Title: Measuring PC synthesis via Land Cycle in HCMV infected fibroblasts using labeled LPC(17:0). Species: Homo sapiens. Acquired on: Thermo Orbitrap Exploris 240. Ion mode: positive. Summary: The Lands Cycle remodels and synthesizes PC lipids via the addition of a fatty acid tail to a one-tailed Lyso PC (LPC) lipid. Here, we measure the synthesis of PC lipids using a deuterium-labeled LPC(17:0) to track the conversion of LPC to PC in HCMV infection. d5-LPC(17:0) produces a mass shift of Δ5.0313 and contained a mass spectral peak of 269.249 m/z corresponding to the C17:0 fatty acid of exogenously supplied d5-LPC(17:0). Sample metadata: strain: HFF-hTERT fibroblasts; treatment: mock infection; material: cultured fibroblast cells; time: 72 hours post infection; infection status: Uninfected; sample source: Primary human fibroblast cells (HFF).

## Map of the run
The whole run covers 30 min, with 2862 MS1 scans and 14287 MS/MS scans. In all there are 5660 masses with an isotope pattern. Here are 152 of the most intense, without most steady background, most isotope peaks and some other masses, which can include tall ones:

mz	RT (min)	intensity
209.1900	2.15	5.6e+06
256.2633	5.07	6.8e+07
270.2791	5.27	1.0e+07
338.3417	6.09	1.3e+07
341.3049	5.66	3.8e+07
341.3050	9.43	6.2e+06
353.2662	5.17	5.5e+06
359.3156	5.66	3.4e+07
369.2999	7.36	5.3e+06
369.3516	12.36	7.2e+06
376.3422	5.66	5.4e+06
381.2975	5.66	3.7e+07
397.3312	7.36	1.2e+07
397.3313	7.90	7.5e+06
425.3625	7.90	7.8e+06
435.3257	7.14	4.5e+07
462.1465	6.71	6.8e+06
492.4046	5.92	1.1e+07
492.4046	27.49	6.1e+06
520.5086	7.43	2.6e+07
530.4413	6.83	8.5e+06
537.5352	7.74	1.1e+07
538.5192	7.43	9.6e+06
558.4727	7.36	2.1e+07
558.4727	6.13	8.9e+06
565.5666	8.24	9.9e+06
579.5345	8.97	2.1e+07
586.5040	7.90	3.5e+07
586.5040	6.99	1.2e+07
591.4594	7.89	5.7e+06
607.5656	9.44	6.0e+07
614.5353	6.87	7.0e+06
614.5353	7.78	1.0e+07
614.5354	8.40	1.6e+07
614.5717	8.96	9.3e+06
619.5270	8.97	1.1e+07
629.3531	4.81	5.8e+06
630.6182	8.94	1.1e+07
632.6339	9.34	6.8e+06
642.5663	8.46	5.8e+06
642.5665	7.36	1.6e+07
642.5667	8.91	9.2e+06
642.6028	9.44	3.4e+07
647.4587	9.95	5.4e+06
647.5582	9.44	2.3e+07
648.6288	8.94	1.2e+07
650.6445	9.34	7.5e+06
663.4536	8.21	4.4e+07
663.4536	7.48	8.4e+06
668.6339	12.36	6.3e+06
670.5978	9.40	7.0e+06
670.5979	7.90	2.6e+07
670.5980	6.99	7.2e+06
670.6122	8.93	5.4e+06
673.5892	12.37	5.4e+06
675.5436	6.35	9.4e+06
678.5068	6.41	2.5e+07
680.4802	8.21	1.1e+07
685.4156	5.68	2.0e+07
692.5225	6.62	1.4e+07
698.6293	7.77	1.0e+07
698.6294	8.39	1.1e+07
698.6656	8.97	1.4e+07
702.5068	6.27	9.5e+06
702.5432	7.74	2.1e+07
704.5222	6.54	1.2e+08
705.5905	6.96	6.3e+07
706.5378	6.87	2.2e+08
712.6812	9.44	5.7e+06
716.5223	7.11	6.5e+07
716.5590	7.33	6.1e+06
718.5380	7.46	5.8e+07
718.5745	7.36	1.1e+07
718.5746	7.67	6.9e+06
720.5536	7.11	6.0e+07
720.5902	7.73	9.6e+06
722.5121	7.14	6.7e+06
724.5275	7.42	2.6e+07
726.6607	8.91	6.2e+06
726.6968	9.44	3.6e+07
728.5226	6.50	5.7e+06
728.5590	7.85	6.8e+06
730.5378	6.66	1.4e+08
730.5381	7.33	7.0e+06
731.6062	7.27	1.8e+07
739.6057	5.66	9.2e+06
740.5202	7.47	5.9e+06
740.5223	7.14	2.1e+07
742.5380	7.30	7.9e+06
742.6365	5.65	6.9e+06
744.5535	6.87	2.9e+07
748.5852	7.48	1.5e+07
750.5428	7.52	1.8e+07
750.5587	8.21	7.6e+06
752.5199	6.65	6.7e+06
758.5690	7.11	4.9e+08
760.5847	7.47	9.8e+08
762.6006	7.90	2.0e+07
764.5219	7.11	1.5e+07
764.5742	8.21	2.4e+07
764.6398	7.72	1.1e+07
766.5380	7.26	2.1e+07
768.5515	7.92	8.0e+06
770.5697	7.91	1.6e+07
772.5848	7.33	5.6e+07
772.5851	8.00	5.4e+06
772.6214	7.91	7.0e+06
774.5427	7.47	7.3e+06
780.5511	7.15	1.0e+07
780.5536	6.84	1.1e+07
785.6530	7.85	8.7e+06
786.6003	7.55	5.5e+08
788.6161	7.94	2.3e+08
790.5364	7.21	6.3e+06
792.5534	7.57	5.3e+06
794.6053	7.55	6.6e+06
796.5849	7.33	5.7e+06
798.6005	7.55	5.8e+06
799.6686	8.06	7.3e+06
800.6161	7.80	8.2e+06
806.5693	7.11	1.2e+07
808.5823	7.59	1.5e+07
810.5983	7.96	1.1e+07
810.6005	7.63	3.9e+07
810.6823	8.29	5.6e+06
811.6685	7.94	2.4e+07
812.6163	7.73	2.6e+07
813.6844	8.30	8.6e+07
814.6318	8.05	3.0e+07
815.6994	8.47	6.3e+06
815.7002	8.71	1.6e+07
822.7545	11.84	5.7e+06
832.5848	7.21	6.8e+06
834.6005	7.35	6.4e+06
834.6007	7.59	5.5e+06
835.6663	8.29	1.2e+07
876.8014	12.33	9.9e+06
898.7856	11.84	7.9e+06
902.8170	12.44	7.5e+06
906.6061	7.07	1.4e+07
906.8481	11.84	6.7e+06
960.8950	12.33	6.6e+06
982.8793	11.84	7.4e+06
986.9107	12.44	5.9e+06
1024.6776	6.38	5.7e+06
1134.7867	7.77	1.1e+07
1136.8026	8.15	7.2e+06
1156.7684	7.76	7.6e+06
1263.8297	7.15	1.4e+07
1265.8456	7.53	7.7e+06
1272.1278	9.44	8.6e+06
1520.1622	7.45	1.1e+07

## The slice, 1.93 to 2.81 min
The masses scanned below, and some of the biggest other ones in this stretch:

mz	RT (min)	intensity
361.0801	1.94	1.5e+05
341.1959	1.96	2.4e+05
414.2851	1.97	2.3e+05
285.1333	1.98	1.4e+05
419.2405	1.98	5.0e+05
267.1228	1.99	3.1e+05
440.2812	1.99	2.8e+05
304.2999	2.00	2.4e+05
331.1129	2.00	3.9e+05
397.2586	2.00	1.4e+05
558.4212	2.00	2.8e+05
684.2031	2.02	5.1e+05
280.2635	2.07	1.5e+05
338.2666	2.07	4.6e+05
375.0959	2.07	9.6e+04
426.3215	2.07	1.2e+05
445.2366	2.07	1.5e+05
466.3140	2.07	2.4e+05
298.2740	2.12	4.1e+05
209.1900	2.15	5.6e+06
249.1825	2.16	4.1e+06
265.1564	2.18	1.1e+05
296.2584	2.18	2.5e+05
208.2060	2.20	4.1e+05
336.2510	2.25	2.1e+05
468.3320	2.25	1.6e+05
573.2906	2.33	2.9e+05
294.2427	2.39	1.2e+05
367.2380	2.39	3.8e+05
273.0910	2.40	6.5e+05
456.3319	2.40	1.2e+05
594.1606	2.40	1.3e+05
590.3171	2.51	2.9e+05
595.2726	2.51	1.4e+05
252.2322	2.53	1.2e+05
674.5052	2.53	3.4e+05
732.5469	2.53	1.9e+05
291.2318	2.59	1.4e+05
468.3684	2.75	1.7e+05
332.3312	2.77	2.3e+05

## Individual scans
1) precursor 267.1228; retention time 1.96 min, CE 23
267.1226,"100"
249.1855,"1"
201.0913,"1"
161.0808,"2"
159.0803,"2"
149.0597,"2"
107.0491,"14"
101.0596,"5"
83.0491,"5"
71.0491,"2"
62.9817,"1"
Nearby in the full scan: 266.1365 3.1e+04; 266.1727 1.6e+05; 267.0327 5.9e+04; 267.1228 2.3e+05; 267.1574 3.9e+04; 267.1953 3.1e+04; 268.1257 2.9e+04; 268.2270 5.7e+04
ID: Composition C14H19O5+; not identified further.
Fragment ions: 71.0491: C4H7O+ loss of C10H12O4 | 83.0491: C5H7O+ loss of C9H12O4 | 101.0596: C5H9O2+ loss of C9H10O3 | 107.0491: C7H7O+ loss of C7H12O4 | 149.0597: C9H9O2+ loss of C5H10O3 | 159.0803: C11H11O+ loss of C3H8O4 | 161.0808: C7H13O4+ loss of C7H6O | 201.0913: C13H13O2+ | 267.1226: C14H19O5+ (precursor)

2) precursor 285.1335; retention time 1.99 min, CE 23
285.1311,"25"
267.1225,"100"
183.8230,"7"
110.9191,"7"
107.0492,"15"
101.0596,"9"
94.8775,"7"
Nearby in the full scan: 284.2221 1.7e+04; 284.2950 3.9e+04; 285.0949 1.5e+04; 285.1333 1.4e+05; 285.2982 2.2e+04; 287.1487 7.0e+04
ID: Likely formula C14H20O6 ([M+H]+, ion C14H21O6+). Likely class: Fatty Acyls.
Fragment ions: 101.0596: C5H9O2+ loss of C9H12O4 | 107.0492: C7H7O+ loss of C7H14O5 | 267.1225: C14H19O5+ loss of H2O | 285.1311: C14H21O6+ (precursor)
Ranked candidates for C14H20O6 [M+H]+: O=C(CCc1ccc(O)cc1)OCC(CO)(CO)CO (in silico), p=21% | none of these, p=79%

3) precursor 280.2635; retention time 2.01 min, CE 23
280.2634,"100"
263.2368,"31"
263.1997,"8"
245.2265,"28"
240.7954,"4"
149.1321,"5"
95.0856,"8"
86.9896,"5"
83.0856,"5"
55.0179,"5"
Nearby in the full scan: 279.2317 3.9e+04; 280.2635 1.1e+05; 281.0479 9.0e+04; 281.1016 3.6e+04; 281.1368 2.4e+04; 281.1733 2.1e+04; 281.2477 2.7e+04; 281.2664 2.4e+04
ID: Composition C18H34NO+; not identified further. Likely class: Fatty Acyls.
Fragment ions: 55.0179: C3H3O+ | 83.0856: C6H11+ loss of C12H23NO | 95.0856: C7H11+ loss of C11H23NO | 149.1321: C11H17+ loss of C7H17NO | 245.2265: C18H29+ loss of H2O + NH3 | 263.2368: C18H31O+ loss of NH3 | 280.2634: C18H34NO+ (precursor)

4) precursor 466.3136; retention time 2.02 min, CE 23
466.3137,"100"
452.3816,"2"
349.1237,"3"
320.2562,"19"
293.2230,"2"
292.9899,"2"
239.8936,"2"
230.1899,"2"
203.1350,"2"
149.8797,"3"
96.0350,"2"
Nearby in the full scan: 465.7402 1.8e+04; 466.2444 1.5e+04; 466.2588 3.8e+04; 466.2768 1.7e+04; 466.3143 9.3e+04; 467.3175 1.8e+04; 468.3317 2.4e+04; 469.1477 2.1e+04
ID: Precursor loses C6H10O4 to 320.2562.

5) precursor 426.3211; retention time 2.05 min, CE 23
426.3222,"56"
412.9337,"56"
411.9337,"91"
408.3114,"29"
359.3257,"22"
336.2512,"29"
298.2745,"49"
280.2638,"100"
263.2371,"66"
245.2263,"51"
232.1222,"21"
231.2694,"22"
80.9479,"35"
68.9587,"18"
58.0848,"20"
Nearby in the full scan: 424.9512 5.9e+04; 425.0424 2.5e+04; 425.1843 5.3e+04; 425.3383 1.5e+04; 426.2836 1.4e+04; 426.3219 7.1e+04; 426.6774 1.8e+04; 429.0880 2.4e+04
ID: Best ion formula, uncertain: C24H44NO5+.

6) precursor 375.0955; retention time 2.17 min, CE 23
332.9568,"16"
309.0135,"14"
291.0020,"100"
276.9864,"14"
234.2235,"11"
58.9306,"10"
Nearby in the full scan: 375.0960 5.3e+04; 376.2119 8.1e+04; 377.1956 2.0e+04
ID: Not annotated.

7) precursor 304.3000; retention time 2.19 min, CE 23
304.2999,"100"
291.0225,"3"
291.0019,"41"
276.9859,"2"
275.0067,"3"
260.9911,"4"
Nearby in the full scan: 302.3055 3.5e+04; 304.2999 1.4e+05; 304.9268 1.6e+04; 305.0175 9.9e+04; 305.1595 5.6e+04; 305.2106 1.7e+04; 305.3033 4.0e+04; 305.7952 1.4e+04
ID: Best ion formula, uncertain: C21H38N+.

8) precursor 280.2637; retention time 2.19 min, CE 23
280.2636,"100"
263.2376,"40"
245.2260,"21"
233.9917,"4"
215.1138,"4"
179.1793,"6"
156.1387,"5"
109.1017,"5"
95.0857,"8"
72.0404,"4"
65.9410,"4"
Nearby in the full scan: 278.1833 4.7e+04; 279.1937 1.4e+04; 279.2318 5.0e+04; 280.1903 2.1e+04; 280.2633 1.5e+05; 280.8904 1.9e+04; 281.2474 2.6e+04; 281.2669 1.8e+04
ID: Composition C18H34NO+; not identified further. Likely class: Fatty Acyls. A better scan would help confirm this.
Fragment ions: 95.0857: C7H11+ loss of C11H23NO | 109.1017: C8H13+ loss of C10H21NO | 156.1387: C9H18NO+ loss of C9H16 | 179.1793: C13H23+ loss of C5H11NO | 245.2260: C18H29+ loss of H2O + NH3 | 263.2376: C18H31O+ loss of NH3 | 280.2636: C18H34NO+ (precursor)

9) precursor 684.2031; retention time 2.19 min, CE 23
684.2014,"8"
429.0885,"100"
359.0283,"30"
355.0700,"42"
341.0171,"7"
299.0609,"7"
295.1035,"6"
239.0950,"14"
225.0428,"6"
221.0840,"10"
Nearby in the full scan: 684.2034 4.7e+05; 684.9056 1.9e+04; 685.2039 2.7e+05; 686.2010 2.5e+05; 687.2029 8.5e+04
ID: Reads as siloxane background ion.

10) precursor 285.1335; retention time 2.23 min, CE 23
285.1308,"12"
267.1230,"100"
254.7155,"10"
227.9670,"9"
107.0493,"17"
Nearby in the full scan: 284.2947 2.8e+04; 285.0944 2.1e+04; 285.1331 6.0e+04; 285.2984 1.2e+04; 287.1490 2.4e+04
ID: Likely formula C14H20O6 ([M+H]+, ion C14H21O6+). A better scan would help confirm this.
Fragment ions: 107.0493: C7H7O+ loss of C7H14O5 | 267.1230: C14H19O5+ loss of H2O | 285.1308: C14H21O6+ (precursor)
Ranked candidates for C14H20O6 [M+H]+: O=C(CCc1ccc(O)cc1)OCC(CO)(CO)CO (in silico), p=19% | none of these, p=81%

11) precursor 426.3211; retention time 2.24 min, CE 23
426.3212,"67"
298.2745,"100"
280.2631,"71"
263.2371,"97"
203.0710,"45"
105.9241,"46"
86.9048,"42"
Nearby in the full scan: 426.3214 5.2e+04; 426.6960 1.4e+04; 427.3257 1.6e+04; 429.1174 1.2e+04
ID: Best ion formula, uncertain: C24H44NO5+.
Fragment ions: 203.0710: C12H11O3+ | 263.2371: C18H31O+ loss of C6H13NO4 | 280.2631: C18H34NO+ loss of C6H10O4 | 298.2745: C18H36NO2+ loss of C6H8O3 | 426.3212: C24H44NO5+ (precursor)

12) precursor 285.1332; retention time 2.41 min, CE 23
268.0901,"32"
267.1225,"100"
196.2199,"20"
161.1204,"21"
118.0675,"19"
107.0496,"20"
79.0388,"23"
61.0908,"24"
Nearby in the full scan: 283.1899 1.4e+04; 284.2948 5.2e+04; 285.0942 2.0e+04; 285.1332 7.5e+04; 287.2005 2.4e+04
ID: Best ion formula, uncertain: C14H21O6+.
Fragment ions: 79.0388: C2H7O3+ | 107.0496: C7H7O+ loss of C7H14O5 | 267.1225: C14H19O5+ loss of H2O

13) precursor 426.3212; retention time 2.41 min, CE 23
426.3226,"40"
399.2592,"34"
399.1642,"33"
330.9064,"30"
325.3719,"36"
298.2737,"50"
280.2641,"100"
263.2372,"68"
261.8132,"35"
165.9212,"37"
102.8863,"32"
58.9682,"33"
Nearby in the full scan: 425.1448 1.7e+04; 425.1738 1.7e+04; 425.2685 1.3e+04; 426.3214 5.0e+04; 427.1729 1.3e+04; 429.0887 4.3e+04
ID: Best ion formula, uncertain: C24H44NO5+.

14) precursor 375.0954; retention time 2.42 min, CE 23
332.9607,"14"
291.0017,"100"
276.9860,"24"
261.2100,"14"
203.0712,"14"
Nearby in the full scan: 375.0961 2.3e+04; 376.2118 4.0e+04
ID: Tentative formulas, best first: C15H20ClN2O7+ 0.12.

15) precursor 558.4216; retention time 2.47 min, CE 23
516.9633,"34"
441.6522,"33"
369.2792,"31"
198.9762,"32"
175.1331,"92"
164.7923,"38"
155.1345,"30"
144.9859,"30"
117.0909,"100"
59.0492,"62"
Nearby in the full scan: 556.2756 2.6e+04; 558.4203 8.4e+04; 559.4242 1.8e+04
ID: Likely PPG (9), CC(O)COC(C)COC(C)COC(C)COC(C)COC(C)COC(C)COC(C)COC(C)CO (C27H56O10, [M+NH4]+). A better scan would help confirm this.
Fragment ions: 59.0492: C3H7O+ | 117.0909: C6H13O2+ | 175.1331: C9H19O3+
Ranked candidates for C27H56O10 [M+NH4]+: PPG (9), CC(O)COC(C)COC(C)COC(C)COC(C)COC(C)COC(C)COC(C)COC(C)CO, p=77% | none of these, p=23%

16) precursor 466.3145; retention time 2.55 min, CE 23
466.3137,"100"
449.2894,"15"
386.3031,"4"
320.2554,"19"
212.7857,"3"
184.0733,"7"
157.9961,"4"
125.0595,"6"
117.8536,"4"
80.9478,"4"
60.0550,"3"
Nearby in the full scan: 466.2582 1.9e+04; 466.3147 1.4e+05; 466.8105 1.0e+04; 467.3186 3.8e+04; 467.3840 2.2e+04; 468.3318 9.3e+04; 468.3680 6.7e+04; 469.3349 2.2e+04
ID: Precursor loses C6H10O4 to 320.2554.

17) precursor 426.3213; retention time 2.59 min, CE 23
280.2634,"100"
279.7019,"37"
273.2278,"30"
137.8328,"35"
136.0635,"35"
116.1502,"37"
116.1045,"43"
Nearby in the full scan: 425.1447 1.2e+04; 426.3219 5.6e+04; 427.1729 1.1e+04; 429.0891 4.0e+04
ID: Best ion formula, uncertain: C24H44NO5+.

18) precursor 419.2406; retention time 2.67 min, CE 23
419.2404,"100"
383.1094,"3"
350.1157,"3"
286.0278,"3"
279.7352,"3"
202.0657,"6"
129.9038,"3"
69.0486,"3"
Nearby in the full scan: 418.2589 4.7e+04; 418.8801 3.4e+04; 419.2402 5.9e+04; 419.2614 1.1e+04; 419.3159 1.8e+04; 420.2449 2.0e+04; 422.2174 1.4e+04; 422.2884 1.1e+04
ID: Best ion formula, uncertain: C22H36NaO6+. This ion alone may not settle the call. The spectrum may be mixed.

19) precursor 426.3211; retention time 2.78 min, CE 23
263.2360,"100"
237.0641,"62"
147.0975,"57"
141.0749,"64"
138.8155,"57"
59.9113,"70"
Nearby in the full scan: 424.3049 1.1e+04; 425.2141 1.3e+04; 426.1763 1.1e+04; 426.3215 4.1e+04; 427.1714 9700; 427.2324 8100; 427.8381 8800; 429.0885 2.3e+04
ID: [M+NH4]+ of C24H40O5; best candidate, uncertain: cholic acid, CC(CCC(=O)O)C1CCC2C3C(O)CC4CC(O)CCC4(C)C3CC(O)C12C. Some main peaks are unassigned, so the spectrum may be mixed.

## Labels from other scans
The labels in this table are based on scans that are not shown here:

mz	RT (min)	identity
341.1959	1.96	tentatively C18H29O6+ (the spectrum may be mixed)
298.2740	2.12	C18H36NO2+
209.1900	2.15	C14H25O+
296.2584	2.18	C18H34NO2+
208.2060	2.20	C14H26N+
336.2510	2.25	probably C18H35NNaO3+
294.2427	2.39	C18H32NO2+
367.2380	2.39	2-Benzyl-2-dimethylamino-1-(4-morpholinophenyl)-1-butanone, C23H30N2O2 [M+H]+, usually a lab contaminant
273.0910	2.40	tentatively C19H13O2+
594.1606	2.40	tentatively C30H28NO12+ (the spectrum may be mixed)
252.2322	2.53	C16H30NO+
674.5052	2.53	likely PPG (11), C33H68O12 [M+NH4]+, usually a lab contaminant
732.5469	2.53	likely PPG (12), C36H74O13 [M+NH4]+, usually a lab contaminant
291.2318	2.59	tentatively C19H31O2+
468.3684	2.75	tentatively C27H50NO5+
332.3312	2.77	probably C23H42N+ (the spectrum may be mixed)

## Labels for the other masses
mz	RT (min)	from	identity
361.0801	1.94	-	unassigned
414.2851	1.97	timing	probably [M+NH4]+ of the molecule that gives 419.2405 (tentatively C22H36O6)
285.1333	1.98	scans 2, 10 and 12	probably C14H20O6 [M+H]+
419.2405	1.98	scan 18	tentatively C22H36NaO6+ (the spectrum may be mixed), which with 397.2586 and 414.2851 fits [M+Na]+ of C22H36O6
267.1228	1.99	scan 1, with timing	probably [M+H-H2O]+ of the molecule that gives 285.1333 (C14H20O6)
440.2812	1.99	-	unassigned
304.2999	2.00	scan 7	tentatively C21H38N+
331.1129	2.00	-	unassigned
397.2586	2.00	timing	probably [M+H]+ of the molecule that gives 419.2405 (tentatively C22H36O6)
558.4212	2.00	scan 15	likely PPG (9), C27H56O10 [M+NH4]+, usually a lab contaminant
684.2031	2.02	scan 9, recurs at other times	probably a siloxane background ion (perhaps background, or a peak's tail)
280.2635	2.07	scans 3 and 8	C18H34NO+
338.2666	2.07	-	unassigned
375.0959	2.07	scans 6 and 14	unassigned
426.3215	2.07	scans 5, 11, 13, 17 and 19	tentatively cholic acid, C24H40O5 [M+NH4]+ (the spectrum may be mixed)
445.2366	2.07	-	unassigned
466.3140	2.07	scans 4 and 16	unassigned
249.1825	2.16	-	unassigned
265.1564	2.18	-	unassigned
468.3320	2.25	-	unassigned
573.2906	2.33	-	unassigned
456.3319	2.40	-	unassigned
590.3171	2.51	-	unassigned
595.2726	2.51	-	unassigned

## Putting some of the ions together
- At 1.98 min, 2 masses probably come from one molecule, C14H20O6: 285.1333 [M+H]+ and 267.1228 [M+H-H2O]+.
- At 1.98 min, 3 masses probably come from one molecule, C22H36O6: 419.2405 [M+Na]+, 397.2586 [M+H]+ and 414.2851 [M+NH4]+.